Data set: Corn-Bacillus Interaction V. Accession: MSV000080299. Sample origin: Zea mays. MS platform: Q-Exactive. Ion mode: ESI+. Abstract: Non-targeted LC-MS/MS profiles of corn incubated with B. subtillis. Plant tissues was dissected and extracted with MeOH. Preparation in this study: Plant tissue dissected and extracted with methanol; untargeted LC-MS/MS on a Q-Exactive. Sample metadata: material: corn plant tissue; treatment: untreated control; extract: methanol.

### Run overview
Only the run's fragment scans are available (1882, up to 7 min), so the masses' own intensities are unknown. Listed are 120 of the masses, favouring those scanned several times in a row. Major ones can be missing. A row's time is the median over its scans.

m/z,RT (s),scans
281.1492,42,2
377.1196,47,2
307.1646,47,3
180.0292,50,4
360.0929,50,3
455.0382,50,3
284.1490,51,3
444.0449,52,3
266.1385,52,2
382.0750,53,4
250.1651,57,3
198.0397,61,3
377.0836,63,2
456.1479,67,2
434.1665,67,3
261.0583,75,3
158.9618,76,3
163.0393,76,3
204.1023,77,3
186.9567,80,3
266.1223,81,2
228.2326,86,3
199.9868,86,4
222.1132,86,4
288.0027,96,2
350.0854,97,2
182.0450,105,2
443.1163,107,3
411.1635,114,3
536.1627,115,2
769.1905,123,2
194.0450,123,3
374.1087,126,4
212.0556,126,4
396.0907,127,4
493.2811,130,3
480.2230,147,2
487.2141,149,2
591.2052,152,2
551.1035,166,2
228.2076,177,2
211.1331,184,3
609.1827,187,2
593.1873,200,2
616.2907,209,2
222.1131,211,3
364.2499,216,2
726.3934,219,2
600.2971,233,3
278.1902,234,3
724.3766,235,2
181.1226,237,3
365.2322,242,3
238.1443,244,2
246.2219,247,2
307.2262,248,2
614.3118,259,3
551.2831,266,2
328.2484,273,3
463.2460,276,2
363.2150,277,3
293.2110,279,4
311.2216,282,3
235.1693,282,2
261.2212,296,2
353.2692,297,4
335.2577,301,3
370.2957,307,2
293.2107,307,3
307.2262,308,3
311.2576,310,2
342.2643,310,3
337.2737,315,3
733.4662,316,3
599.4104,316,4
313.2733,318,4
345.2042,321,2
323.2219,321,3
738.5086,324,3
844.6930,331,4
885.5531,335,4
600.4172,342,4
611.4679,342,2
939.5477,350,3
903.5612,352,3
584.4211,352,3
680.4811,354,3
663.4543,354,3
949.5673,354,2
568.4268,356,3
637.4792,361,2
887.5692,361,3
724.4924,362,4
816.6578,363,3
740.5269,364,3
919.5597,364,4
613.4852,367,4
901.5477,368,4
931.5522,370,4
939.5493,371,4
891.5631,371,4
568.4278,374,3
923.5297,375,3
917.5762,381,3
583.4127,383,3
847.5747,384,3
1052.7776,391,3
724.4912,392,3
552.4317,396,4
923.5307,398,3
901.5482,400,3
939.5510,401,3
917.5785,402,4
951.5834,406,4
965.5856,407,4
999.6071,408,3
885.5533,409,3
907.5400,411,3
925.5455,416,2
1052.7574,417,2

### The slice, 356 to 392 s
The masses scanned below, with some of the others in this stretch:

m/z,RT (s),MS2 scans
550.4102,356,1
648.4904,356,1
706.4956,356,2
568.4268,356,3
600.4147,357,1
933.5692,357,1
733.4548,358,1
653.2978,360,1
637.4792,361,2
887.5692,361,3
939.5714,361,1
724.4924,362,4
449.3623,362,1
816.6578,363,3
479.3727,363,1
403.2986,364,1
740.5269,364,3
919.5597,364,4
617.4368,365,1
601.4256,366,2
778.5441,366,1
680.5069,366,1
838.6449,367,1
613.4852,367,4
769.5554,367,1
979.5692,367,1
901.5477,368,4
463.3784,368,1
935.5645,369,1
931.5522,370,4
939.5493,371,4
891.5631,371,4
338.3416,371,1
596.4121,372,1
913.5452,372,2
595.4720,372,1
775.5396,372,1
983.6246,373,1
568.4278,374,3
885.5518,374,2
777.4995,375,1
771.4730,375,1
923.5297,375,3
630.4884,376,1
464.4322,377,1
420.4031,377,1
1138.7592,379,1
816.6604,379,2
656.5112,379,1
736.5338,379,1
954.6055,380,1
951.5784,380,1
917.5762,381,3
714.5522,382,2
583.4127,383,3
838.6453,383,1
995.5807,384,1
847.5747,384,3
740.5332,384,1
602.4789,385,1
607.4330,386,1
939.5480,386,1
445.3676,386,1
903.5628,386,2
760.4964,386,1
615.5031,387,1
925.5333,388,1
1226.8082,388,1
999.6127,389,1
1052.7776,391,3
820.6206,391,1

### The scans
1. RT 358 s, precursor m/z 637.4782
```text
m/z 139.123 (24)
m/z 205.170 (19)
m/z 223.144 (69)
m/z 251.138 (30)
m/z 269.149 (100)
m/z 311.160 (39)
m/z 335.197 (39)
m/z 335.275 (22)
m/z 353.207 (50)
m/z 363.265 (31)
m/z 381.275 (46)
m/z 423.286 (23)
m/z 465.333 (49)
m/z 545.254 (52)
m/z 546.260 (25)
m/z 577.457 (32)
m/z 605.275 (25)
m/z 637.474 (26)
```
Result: Neutral losses: C2H4O2 to 577.457. By mass alone: 139.123 C8H15N2+. Formula: undetermined. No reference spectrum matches.

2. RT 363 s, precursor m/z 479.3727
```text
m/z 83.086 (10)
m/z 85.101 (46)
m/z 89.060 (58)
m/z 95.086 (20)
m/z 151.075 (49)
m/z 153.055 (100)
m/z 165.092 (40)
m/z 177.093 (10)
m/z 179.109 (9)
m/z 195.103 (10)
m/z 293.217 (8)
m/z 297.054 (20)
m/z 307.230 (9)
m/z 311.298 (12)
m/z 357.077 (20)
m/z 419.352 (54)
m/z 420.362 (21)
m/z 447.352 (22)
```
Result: Ion formula probably C29H51O5+. This scan alone may not settle the call.
Assigned peaks:
  420.362 C27H48O3+•
  419.352 C27H47O3+ loss of C2H4O2
  165.092 C10H13O2+
  153.055 C8H9O3+
  151.075 C9H11O2+
  95.086 C7H11+
  85.101 C6H13+
  83.086 C6H11+

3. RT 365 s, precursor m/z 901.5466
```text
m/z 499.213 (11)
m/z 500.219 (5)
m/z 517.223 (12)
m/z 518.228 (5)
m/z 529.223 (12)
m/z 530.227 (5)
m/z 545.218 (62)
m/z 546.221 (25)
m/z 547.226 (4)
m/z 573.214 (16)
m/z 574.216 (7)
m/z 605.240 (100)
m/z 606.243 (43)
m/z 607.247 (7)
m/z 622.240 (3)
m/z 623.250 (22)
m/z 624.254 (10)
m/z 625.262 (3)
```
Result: Ion C55H73N4O7+, likely [M+H]+ of C55H72N4O7; structure open.
Assigned peaks:
  623.250 C35H35N4O7+
  605.240 C35H33N4O6+
  573.214 C34H29N4O5+
  545.218 C33H29N4O4+

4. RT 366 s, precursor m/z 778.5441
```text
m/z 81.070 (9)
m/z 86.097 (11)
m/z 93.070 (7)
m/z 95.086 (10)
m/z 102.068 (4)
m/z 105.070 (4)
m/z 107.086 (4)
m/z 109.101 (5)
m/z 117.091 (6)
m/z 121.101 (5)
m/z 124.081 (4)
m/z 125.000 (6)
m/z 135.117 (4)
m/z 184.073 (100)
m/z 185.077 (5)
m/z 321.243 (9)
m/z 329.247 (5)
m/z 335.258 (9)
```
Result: By mass alone: 121.101 C9H13+, 117.091 C6H13O2+, 95.086 C7H11+, 93.070 C7H9+, 86.097 C5H12N+, 81.070 C6H9+. Formula: undetermined. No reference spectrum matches.

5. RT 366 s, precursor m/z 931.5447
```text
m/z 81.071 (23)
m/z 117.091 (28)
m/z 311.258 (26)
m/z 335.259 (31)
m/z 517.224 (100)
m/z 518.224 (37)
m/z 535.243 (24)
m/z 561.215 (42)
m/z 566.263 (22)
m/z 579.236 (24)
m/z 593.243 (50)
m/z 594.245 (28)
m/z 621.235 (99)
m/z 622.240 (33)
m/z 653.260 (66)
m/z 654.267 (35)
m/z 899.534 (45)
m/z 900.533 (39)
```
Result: By mass alone: 117.091 C6H13O2+. Formula: undetermined. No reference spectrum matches.

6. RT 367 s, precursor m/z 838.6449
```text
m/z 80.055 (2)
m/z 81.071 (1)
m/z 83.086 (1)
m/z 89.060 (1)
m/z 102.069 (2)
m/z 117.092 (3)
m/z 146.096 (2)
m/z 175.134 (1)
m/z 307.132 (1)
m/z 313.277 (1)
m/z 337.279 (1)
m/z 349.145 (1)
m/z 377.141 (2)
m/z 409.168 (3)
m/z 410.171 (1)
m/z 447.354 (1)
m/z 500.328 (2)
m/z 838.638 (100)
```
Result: By mass alone: 89.060 C4H9O2+, 81.071 C6H9+. Formula: undetermined. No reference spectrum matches.

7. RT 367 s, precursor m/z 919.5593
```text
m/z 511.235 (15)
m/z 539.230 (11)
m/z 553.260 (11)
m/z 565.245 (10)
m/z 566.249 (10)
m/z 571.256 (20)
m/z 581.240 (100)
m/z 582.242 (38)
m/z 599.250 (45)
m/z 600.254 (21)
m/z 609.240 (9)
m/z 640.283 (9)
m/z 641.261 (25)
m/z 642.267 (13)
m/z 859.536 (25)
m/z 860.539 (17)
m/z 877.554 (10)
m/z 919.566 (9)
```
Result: Ion C55H75N4O8+, likely [M+H]+ of C55H74N4O8; structure open. This scan alone may not settle the call.
Assigned peaks:
  919.566 precursor
  859.536 C53H71N4O6+ loss of C2H4O2
  642.267 C35H38N4O8+•
  641.261 C35H37N4O8+
  599.250 C33H35N4O7+
  581.240 C33H33N4O6+
  571.256 C32H35N4O6+
  566.249 C30H36N3O8+
  565.245 C33H33N4O5+
  553.260 C35H37O6+
  539.230 C31H31N4O5+

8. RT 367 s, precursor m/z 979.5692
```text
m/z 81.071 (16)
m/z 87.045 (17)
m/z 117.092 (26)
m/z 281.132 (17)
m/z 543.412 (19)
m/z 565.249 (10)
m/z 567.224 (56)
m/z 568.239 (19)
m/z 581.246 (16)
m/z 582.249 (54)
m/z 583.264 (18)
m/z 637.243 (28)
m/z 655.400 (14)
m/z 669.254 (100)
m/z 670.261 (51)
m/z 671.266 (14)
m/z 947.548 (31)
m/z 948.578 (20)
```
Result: By mass alone: 87.045 C4H7O2+, 81.071 C6H9+. Formula: undetermined. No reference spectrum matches.

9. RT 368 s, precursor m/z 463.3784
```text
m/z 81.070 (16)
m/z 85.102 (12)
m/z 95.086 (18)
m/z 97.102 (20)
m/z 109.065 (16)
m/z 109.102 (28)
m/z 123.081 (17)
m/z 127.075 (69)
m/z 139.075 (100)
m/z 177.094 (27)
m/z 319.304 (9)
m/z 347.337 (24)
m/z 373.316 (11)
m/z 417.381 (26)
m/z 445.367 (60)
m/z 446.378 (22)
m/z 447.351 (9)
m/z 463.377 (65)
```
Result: Ion C29H51O4+, likely [M+H]+ of C29H50O4; structure open.
Assigned peaks:
  463.377 precursor
  445.367 C29H49O3+ loss of H2O
  139.075 C8H11O2+
  127.075 C7H11O2+
  123.081 C8H11O+
  109.065 C7H9O+
  97.102 C7H13+
  95.086 C7H11+
  85.102 C6H13+
  81.070 C6H9+
Possible structures for C29H50O4 [M+H]+ (probability):
  Alpha-Tocospiro A, CC(=O)C1(O)C(C)=C(C)C(=O)C12CCC(C)(CCCC(C)CCCC(C)CCCC(C)C)O2 (0.15)
  CC(=O)C12OC(C)(CCCC(C)CCCC(C)CCCC(C)C)CCC1(O)C(=O)C(C)=C2C (0.09)
  CC1=C(CCC(C)(O)CCCC(C)CCCC(C)CCCC(C)C)C(=O)C2(C)OC2(C)C1=O (0.05)
  CC1=C(C)C(=O)C2(C)OC(C)(CCCC(C)CCCC(C)CCCC(C)C)CCC2(O)C1=O (0.04)
  CC1=C(C)C(=O)C2(CCC(C)(O)CCCC(C)CCCC(C)CCCC(C)C)OC2(C)C1=O (0.04)
  none of these (0.63)

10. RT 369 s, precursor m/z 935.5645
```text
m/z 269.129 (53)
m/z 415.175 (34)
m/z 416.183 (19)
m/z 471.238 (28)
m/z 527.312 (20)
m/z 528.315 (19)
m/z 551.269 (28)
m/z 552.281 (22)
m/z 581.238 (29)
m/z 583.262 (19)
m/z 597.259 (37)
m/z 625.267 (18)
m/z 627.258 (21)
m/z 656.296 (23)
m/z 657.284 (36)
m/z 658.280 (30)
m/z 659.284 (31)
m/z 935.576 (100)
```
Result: Formula: undetermined. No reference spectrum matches.

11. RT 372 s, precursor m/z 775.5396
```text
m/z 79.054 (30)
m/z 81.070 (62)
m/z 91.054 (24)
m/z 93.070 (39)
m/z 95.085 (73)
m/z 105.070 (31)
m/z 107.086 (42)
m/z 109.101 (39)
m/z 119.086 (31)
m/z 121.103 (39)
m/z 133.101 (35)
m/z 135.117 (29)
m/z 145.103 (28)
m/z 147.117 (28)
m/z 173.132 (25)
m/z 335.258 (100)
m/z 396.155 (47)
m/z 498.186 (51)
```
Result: By mass alone: 173.132 C13H17+, 147.117 C11H15+, 135.117 C10H15+, 133.101 C10H13+, 119.086 C9H11+, 109.101 C8H13+, 107.086 C8H11+, 105.070 C8H9+, 95.085 C7H11+, 93.070 C7H9+, 91.054 C7H7+, 81.070 C6H9+, 79.054 C6H7+. Formula: undetermined. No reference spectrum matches.

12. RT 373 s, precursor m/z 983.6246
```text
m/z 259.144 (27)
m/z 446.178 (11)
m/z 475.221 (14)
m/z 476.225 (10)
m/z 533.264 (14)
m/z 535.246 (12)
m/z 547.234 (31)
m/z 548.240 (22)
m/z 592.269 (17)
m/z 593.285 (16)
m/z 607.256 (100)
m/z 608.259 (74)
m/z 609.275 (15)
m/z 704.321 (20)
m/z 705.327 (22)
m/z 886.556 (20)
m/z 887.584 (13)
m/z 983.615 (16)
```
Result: Formula: undetermined. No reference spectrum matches.

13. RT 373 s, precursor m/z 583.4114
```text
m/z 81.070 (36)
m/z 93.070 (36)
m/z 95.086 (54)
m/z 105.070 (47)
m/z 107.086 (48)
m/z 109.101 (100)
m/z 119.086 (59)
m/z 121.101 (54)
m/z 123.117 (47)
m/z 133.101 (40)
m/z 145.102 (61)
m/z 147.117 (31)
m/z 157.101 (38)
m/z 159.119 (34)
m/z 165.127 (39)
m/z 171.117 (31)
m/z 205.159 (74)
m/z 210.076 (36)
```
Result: Tentative formulas, best first: C35H55N2O5+, score 0.64. Assuming C35H55N2O5+: assigned ions: 210.076 C10H12NO4+, 205.159 C14H21O+, 171.117 C13H15+, 165.127 C11H17O+, 157.101 C12H13+, 147.117 C11H15+, 145.102 C11H13+, 133.101 C10H13+, 123.117 C9H15+, 121.101 C9H13+, 119.086 C9H11+, 109.101 C8H13+, 107.086 C8H11+, 105.070 C8H9+, 95.086 C7H11+, 93.070 C7H9+, 81.070 C6H9+. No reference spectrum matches.

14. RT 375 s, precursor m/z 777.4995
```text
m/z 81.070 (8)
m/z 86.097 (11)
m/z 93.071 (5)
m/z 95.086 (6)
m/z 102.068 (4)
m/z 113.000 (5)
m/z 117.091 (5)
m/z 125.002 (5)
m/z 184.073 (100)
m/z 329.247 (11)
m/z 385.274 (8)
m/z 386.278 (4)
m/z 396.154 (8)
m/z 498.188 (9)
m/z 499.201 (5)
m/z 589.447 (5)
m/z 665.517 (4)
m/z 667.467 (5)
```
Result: By mass alone: 95.086 C7H11+, 81.070 C6H9+. Formula: undetermined. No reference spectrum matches.

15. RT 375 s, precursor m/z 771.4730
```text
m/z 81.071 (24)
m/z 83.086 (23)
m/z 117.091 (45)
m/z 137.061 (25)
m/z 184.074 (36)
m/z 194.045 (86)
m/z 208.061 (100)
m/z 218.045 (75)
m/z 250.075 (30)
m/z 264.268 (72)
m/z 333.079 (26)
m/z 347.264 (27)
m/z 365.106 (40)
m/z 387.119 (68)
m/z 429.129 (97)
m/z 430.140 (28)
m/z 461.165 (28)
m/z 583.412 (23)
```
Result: By mass alone: 117.091 C6H13O2+. Formula: undetermined. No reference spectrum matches.

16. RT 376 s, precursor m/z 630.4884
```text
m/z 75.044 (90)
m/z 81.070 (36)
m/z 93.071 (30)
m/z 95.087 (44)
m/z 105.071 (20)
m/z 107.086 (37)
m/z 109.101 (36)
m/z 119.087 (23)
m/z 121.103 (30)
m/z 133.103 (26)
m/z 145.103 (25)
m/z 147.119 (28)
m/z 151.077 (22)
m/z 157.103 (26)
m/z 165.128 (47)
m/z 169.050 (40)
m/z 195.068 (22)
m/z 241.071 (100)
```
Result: By mass alone: 165.128 C11H17O+, 109.101 C8H13+, 107.086 C8H11+, 105.071 C8H9+, 81.070 C6H9+, 75.044 C3H7O2+. Formula: undetermined. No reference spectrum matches.

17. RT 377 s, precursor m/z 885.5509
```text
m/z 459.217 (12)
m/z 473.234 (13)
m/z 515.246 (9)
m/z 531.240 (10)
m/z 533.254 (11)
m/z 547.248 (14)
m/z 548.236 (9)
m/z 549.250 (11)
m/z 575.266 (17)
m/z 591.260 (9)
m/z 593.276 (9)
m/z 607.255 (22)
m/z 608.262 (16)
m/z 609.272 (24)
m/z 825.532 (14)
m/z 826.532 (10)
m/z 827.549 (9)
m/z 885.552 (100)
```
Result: Ion formula probably C55H73N4O6+. Likely class: Tetrapyrroles and derivatives.
Assigned peaks:
  885.552 precursor
  827.549 C53H71N4O4+ loss of C2H2O2
  826.532 C54H70N2O5+•
  825.532 C53H69N4O4+ loss of C2H4O2
  609.272 C35H37N4O6+
  608.262 C35H36N4O6+•
  607.255 C35H35N4O6+
  593.276 C35H37N4O5+
  591.260 C35H35N4O5+
  575.266 C35H35N4O4+
  549.250 C33H33N4O4+
  547.248 C36H35O5+
  533.254 C33H33N4O3+
  531.240 C33H31N4O3+
Possible structures for C55H72N4O6 [M+H]+ (probability):
  Pheophytin-b, C=Cc1c(C)c2cc3nc(c4c5[nH]c(cc6nc(cc1[nH]2)C(C=O)=C6CC)c(C)c5C(=O)C4C(=O)OC)C(CCC(=O)OCC=C(C)CCCC(C)CCCC(C)CCCC(C)C)C3C (0.15)
  CC=C1c2cc3[nH]c4c(c3C)C(=O)C(C(=O)OC)=c4c3nc(cc4[nH]c(cc(n2)C1C)c(=C(C)O)c4C)C(C)C3CCC(=O)OCC=C(C)CCCC(C)CCCC(C)CCC=C(C)C (0.06)
  C=CC1=C(C)C2=NC1=CC1=NC(=CC3=C(C)C4C(=O)C(C(=O)OC)C(=C5NC(=C2)C(C)C5CCC(=O)OCC=C(C)CCCC(C)CCCC(C)CCCC(C)C)C4=N3)C(CC)=C1C=O (0.05)
  C=CC1=C(CO)c2cc3[nH]c(cc4nc(c5c6[nH]c(cc1n2)c(C)c6C(O)=C5C(=O)OC)C(CCC(=O)OCC=C(C)CCCC(C)CCCC(C)CCCC(C)C)C4C)c(C)c3C=C (0.04)
  C=CC1=C(C)c2cc3[nH]c(c4c5nc(cc6[nH]c(cc1n2)c(C=O)c6CC)C(C)=C5C(=O)C4C(=O)OC)C(CCC(=O)OCC=C(C)CCCC(C)CCCC(C)CCCC(C)C)C3C (0.04)
  none of these (0.66)

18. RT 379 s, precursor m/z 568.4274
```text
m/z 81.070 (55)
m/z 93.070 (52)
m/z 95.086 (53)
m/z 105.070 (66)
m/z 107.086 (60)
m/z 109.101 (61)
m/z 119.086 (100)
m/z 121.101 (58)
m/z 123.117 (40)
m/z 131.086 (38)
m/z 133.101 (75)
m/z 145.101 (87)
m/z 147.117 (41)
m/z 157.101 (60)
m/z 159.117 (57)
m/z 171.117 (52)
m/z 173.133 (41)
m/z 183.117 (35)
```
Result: By mass alone: 173.133 C13H17+, 171.117 C13H15+, 159.117 C12H15+, 157.101 C12H13+, 147.117 C11H15+, 145.101 C11H13+, 133.101 C10H13+, 131.086 C10H11+, 123.117 C9H15+, 121.101 C9H13+, 119.086 C9H11+, 109.101 C8H13+, 107.086 C8H11+, 105.070 C8H9+, 95.086 C7H11+, 93.070 C7H9+, 81.070 C6H9+. Formula: undetermined. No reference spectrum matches.

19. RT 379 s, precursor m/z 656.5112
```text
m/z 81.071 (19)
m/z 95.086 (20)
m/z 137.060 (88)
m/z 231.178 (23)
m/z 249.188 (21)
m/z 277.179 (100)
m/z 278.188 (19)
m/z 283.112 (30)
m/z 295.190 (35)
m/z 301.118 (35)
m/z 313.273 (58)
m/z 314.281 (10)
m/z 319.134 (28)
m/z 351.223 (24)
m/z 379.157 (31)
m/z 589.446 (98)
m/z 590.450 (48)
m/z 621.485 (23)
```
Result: Ion C37H70NO8+, likely [M+NH4]+ of C37H66O8; structure open.
Assigned peaks:
  589.446 C36H61O6+
  313.273 C19H37O3+
  295.190 C17H27O4+
  278.188 C17H26O3+•
  277.179 C17H25O3+
  137.060 C8H9O2+
  95.086 C7H11+
  81.071 C6H9+

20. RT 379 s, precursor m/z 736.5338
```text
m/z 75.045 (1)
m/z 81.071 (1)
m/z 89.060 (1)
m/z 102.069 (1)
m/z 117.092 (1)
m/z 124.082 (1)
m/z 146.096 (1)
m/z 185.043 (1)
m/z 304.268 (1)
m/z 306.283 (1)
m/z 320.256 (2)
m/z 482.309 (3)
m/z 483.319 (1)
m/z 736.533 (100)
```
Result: Ion C40H75NNaO9+, likely [M+Na]+ of C40H75NO9; structure open.
Assigned peaks:
  736.533 precursor
  482.309 C24H45NNaO7+
  320.256 C18H35NNaO2+
  185.043 C6H10NaO5+
  117.092 C6H13O2+
  81.071 C6H9+
  75.045 C3H7O2+

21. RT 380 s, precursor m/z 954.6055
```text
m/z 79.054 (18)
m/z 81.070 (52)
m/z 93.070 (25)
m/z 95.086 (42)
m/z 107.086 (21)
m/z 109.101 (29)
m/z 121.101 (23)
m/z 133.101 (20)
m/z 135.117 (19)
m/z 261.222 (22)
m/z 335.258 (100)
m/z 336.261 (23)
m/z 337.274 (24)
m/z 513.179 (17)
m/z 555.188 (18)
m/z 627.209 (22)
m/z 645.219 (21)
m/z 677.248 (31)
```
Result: Ion formula probably C49H90NNaO13P+. This ion alone may not settle the call.
Assigned peaks:
  337.274 C21H37O3+
  335.258 C21H35O3+
  261.222 C18H29O+
  135.117 C10H15+
  133.101 C10H13+
  121.101 C9H13+
  109.101 C8H13+
  107.086 C8H11+
  95.086 C7H11+
  93.070 C7H9+
  81.070 C6H9+
  79.054 C6H7+

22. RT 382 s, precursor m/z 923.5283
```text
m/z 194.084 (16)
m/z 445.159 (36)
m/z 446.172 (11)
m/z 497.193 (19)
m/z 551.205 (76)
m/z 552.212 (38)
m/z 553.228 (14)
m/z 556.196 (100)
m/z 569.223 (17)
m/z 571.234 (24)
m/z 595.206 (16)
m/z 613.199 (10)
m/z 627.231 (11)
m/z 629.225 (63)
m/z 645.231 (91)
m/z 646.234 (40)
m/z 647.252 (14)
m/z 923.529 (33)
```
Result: Ion C55H72N4NaO7+, likely [M+Na]+ of C55H72N4O7; structure open. This ion alone may not settle the call.
Assigned peaks:
  923.529 precursor
  647.252 C37H35N4O7+
  645.231 C35H34N4NaO7+
  629.225 C36H34N2NaO7+
  595.206 C35H30N3NaO5+•
  445.159 C34H21O+
  194.084 C13H10N2+•

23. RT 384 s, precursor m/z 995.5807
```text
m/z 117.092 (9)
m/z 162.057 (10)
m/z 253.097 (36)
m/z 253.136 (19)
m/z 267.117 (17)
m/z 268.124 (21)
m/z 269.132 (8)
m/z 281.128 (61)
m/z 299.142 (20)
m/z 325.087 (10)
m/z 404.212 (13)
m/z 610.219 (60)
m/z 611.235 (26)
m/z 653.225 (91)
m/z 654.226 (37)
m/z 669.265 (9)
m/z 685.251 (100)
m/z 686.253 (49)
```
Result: Formula: undetermined. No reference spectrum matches.

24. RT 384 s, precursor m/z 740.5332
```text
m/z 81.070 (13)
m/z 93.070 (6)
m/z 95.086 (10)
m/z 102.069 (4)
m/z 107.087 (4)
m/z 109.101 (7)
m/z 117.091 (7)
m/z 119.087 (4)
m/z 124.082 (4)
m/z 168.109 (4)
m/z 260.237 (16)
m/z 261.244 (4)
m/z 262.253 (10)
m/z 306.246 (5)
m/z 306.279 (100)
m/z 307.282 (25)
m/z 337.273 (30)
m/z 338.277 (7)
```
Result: Ion formula probably C41H74NO10+. This scan alone may not settle the call.
Assigned peaks:
  337.273 C21H37O3+
  306.279 C20H36NO+
  262.253 C18H32N+
  260.237 C18H30N+
  117.091 C6H13O2+
  109.101 C8H13+
  107.087 C8H11+
  95.086 C7H11+
  93.070 C7H9+
  81.070 C6H9+

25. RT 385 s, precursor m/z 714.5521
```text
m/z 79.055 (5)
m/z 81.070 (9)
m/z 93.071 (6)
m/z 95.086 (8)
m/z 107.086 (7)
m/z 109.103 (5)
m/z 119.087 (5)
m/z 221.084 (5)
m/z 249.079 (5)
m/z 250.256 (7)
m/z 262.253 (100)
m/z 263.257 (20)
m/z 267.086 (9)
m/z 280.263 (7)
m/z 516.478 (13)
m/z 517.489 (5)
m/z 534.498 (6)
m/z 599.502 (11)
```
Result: Appears at about the same time as scan 20, and together they fit one molecule, C40H75NO9, as [M+Na]+ there and [M+H]+ here. A weak lead: HexCer 34:2;O3, C40H75NO9, [M+H]+.
Assigned peaks:
  599.502 C39H67O4+
  516.478 C34H62NO2+
  280.263 C18H34NO+
  267.086 C13H15O6+
  262.253 C18H32N+
  107.086 C8H11+
  95.086 C7H11+
  93.071 C7H9+
  81.070 C6H9+
  79.055 C6H7+

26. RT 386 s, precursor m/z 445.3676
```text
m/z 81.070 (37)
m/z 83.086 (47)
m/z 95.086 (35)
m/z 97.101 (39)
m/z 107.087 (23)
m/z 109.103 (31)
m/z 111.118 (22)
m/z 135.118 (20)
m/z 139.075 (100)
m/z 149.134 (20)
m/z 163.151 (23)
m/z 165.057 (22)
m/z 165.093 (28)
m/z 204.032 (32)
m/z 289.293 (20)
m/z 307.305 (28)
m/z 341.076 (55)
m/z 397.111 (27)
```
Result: Ion formula C29H49O3+; adduct and structure open. This scan alone may not settle the call.

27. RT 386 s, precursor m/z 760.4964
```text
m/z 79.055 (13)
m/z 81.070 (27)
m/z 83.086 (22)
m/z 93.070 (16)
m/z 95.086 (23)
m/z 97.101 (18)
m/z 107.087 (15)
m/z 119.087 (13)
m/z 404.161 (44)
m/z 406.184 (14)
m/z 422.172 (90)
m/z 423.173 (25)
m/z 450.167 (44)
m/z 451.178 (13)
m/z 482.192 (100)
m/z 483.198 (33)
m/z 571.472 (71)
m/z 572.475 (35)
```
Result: By mass alone: 97.101 C7H13+, 95.086 C7H11+, 93.070 C7H9+, 83.086 C6H11+, 81.070 C6H9+, 79.055 C6H7+. Formula: undetermined. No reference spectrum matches.

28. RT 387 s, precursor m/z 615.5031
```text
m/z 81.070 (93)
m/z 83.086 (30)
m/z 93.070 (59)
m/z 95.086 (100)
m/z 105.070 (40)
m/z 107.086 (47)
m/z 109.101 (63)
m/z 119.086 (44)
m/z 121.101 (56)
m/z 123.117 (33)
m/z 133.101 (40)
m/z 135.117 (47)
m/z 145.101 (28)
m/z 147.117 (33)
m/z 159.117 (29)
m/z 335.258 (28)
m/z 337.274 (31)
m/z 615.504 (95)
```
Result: By mass alone: 159.117 C12H15+, 147.117 C11H15+, 145.101 C11H13+, 135.117 C10H15+, 133.101 C10H13+, 123.117 C9H15+, 121.101 C9H13+, 119.086 C9H11+, 109.101 C8H13+, 107.086 C8H11+, 105.070 C8H9+, 95.086 C7H11+, 93.070 C7H9+, 83.086 C6H11+, 81.070 C6H9+. Tentative formulas, best first: C36H71O5S+, score 0.22. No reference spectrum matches.

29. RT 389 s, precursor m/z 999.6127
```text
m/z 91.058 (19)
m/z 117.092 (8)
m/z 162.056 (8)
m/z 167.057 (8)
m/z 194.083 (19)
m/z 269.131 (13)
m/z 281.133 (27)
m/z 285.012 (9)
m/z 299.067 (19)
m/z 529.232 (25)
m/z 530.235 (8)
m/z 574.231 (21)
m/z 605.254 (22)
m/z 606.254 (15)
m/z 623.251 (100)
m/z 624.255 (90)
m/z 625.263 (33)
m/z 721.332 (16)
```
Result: By mass alone: 117.092 C6H13O2+. Formula: undetermined. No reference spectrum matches.

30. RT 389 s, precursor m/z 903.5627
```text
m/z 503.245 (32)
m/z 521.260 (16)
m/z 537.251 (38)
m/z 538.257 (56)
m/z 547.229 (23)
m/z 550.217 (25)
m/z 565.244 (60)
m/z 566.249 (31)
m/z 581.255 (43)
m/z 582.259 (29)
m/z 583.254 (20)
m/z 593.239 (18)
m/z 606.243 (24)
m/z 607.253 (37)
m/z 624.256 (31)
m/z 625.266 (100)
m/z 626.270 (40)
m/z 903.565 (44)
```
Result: Ion formula probably C55H75N4O7+. This scan alone may not settle the call.
Assigned peaks:
  903.565 precursor
  625.266 C35H37N4O7+
  624.256 C35H36N4O7+•
  607.253 C35H35N4O6+
  593.239 C34H33N4O6+
  583.254 C33H35N4O6+
  582.259 C34H36N3O6+
  581.255 C36H37O7+
  565.244 C33H33N4O5+
  547.229 C30H33N3O7+•
  537.251 C32H33N4O4+
Possible structures for C55H74N4O7 [M+H]+ (probability):
  C=Cc1c(C)c2cc3nc(c4c5nc(cc6[nH]c(cc1[nH]2)c(C)c6CC)C(C)=C5C(=O)OC4(O)C(=O)OC)C(CCC(=O)OCC=C(C)CCCC(C)CCCC(C)CCCC(C)C)C3C (0.10)
  none of these (0.90)

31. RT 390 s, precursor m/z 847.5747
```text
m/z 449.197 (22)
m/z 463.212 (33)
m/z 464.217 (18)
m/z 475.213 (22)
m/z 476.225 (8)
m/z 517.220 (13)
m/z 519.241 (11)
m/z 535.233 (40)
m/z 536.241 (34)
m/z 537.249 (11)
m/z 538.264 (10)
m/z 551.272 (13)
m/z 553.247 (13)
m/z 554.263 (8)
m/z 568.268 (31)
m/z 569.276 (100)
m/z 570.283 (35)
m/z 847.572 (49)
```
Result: Ion formula probably C53H75N4O5+.
Assigned peaks:
  847.572 precursor
  570.283 C33H38N4O5+•
  569.276 C33H37N4O5+
  568.268 C33H36N4O5+•
  553.247 C32H33N4O5+
  537.249 C32H33N4O4+
  536.241 C34H34NO5+
  535.233 C32H31N4O4+
  476.225 C32H30NO3+
  475.213 C30H27N4O2+
  464.217 C26H30N3O5+
  463.212 C29H27N4O2+
  449.197 C28H25N4O2+

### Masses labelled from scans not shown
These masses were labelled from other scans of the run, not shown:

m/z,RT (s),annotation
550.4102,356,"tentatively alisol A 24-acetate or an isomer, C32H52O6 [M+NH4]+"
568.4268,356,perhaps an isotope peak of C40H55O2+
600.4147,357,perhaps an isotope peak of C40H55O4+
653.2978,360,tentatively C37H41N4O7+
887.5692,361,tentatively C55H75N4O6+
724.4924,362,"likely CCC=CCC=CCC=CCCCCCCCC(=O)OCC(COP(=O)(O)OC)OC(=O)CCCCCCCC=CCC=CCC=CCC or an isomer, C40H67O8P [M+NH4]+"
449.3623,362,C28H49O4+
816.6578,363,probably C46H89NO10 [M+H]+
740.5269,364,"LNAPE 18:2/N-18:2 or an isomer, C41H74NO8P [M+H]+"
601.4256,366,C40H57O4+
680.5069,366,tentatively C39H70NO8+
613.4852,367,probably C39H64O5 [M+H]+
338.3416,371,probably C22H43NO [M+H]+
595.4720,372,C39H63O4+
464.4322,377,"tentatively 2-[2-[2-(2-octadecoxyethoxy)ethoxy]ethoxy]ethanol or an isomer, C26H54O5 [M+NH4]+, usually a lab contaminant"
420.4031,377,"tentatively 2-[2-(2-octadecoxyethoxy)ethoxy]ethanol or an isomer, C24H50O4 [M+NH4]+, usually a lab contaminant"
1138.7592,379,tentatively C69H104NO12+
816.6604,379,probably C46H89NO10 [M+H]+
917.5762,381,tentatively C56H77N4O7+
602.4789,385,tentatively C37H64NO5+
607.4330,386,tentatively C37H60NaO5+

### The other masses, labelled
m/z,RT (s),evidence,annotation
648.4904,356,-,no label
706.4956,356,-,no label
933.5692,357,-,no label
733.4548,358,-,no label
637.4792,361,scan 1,no label
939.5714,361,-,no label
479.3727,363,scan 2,tentatively C29H51O5+
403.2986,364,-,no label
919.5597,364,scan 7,probably C55H74N4O8 [M+H]+
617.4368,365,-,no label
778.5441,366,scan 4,no label
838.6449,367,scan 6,no label
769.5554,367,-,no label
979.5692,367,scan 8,no label
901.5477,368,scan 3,probably C55H72N4O7 [M+H]+
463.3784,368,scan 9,probably C29H50O4 [M+H]+
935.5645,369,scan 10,no label
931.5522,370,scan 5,no label
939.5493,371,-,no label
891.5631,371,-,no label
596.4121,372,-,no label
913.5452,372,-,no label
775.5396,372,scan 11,no label
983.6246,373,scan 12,no label
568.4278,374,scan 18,no label
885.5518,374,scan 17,tentatively C55H73N4O6+
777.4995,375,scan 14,no label
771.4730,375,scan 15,no label
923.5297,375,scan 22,probably C55H72N4O7 [M+Na]+
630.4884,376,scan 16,no label
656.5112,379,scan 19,probably C37H66O8 [M+NH4]+
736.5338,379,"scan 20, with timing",probably [M+Na]+ of the molecule that gives 714.5522 (tentatively HexCer 34:2;O3)
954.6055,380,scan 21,tentatively C49H90NNaO13P+
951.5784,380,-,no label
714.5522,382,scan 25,"tentatively HexCer 34:2;O3, C40H75NO9 [M+H]+"
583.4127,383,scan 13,no label
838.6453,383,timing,probably [M+Na]+ of the molecule that gives 816.6604 (C46H89NO10)
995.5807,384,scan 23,no label
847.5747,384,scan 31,tentatively C53H75N4O5+
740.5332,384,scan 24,tentatively C41H74NO10+
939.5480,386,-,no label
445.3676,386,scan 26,probably C29H49O3+
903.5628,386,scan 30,tentatively C55H75N4O7+
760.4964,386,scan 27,no label
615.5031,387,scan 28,no label
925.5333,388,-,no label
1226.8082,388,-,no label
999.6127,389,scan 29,no label
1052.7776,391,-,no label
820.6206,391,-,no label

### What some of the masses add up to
- At 379 s, 2 masses probably come from one molecule, C46H89NO10: 816.6604 [M+H]+ and 838.6453 [M+Na]+.
- At 382 s, 2 masses probably come from one molecule, tentatively HexCer 34:2;O3 (C40H75NO9): 714.5522 [M+H]+ and 736.5338 [M+Na]+.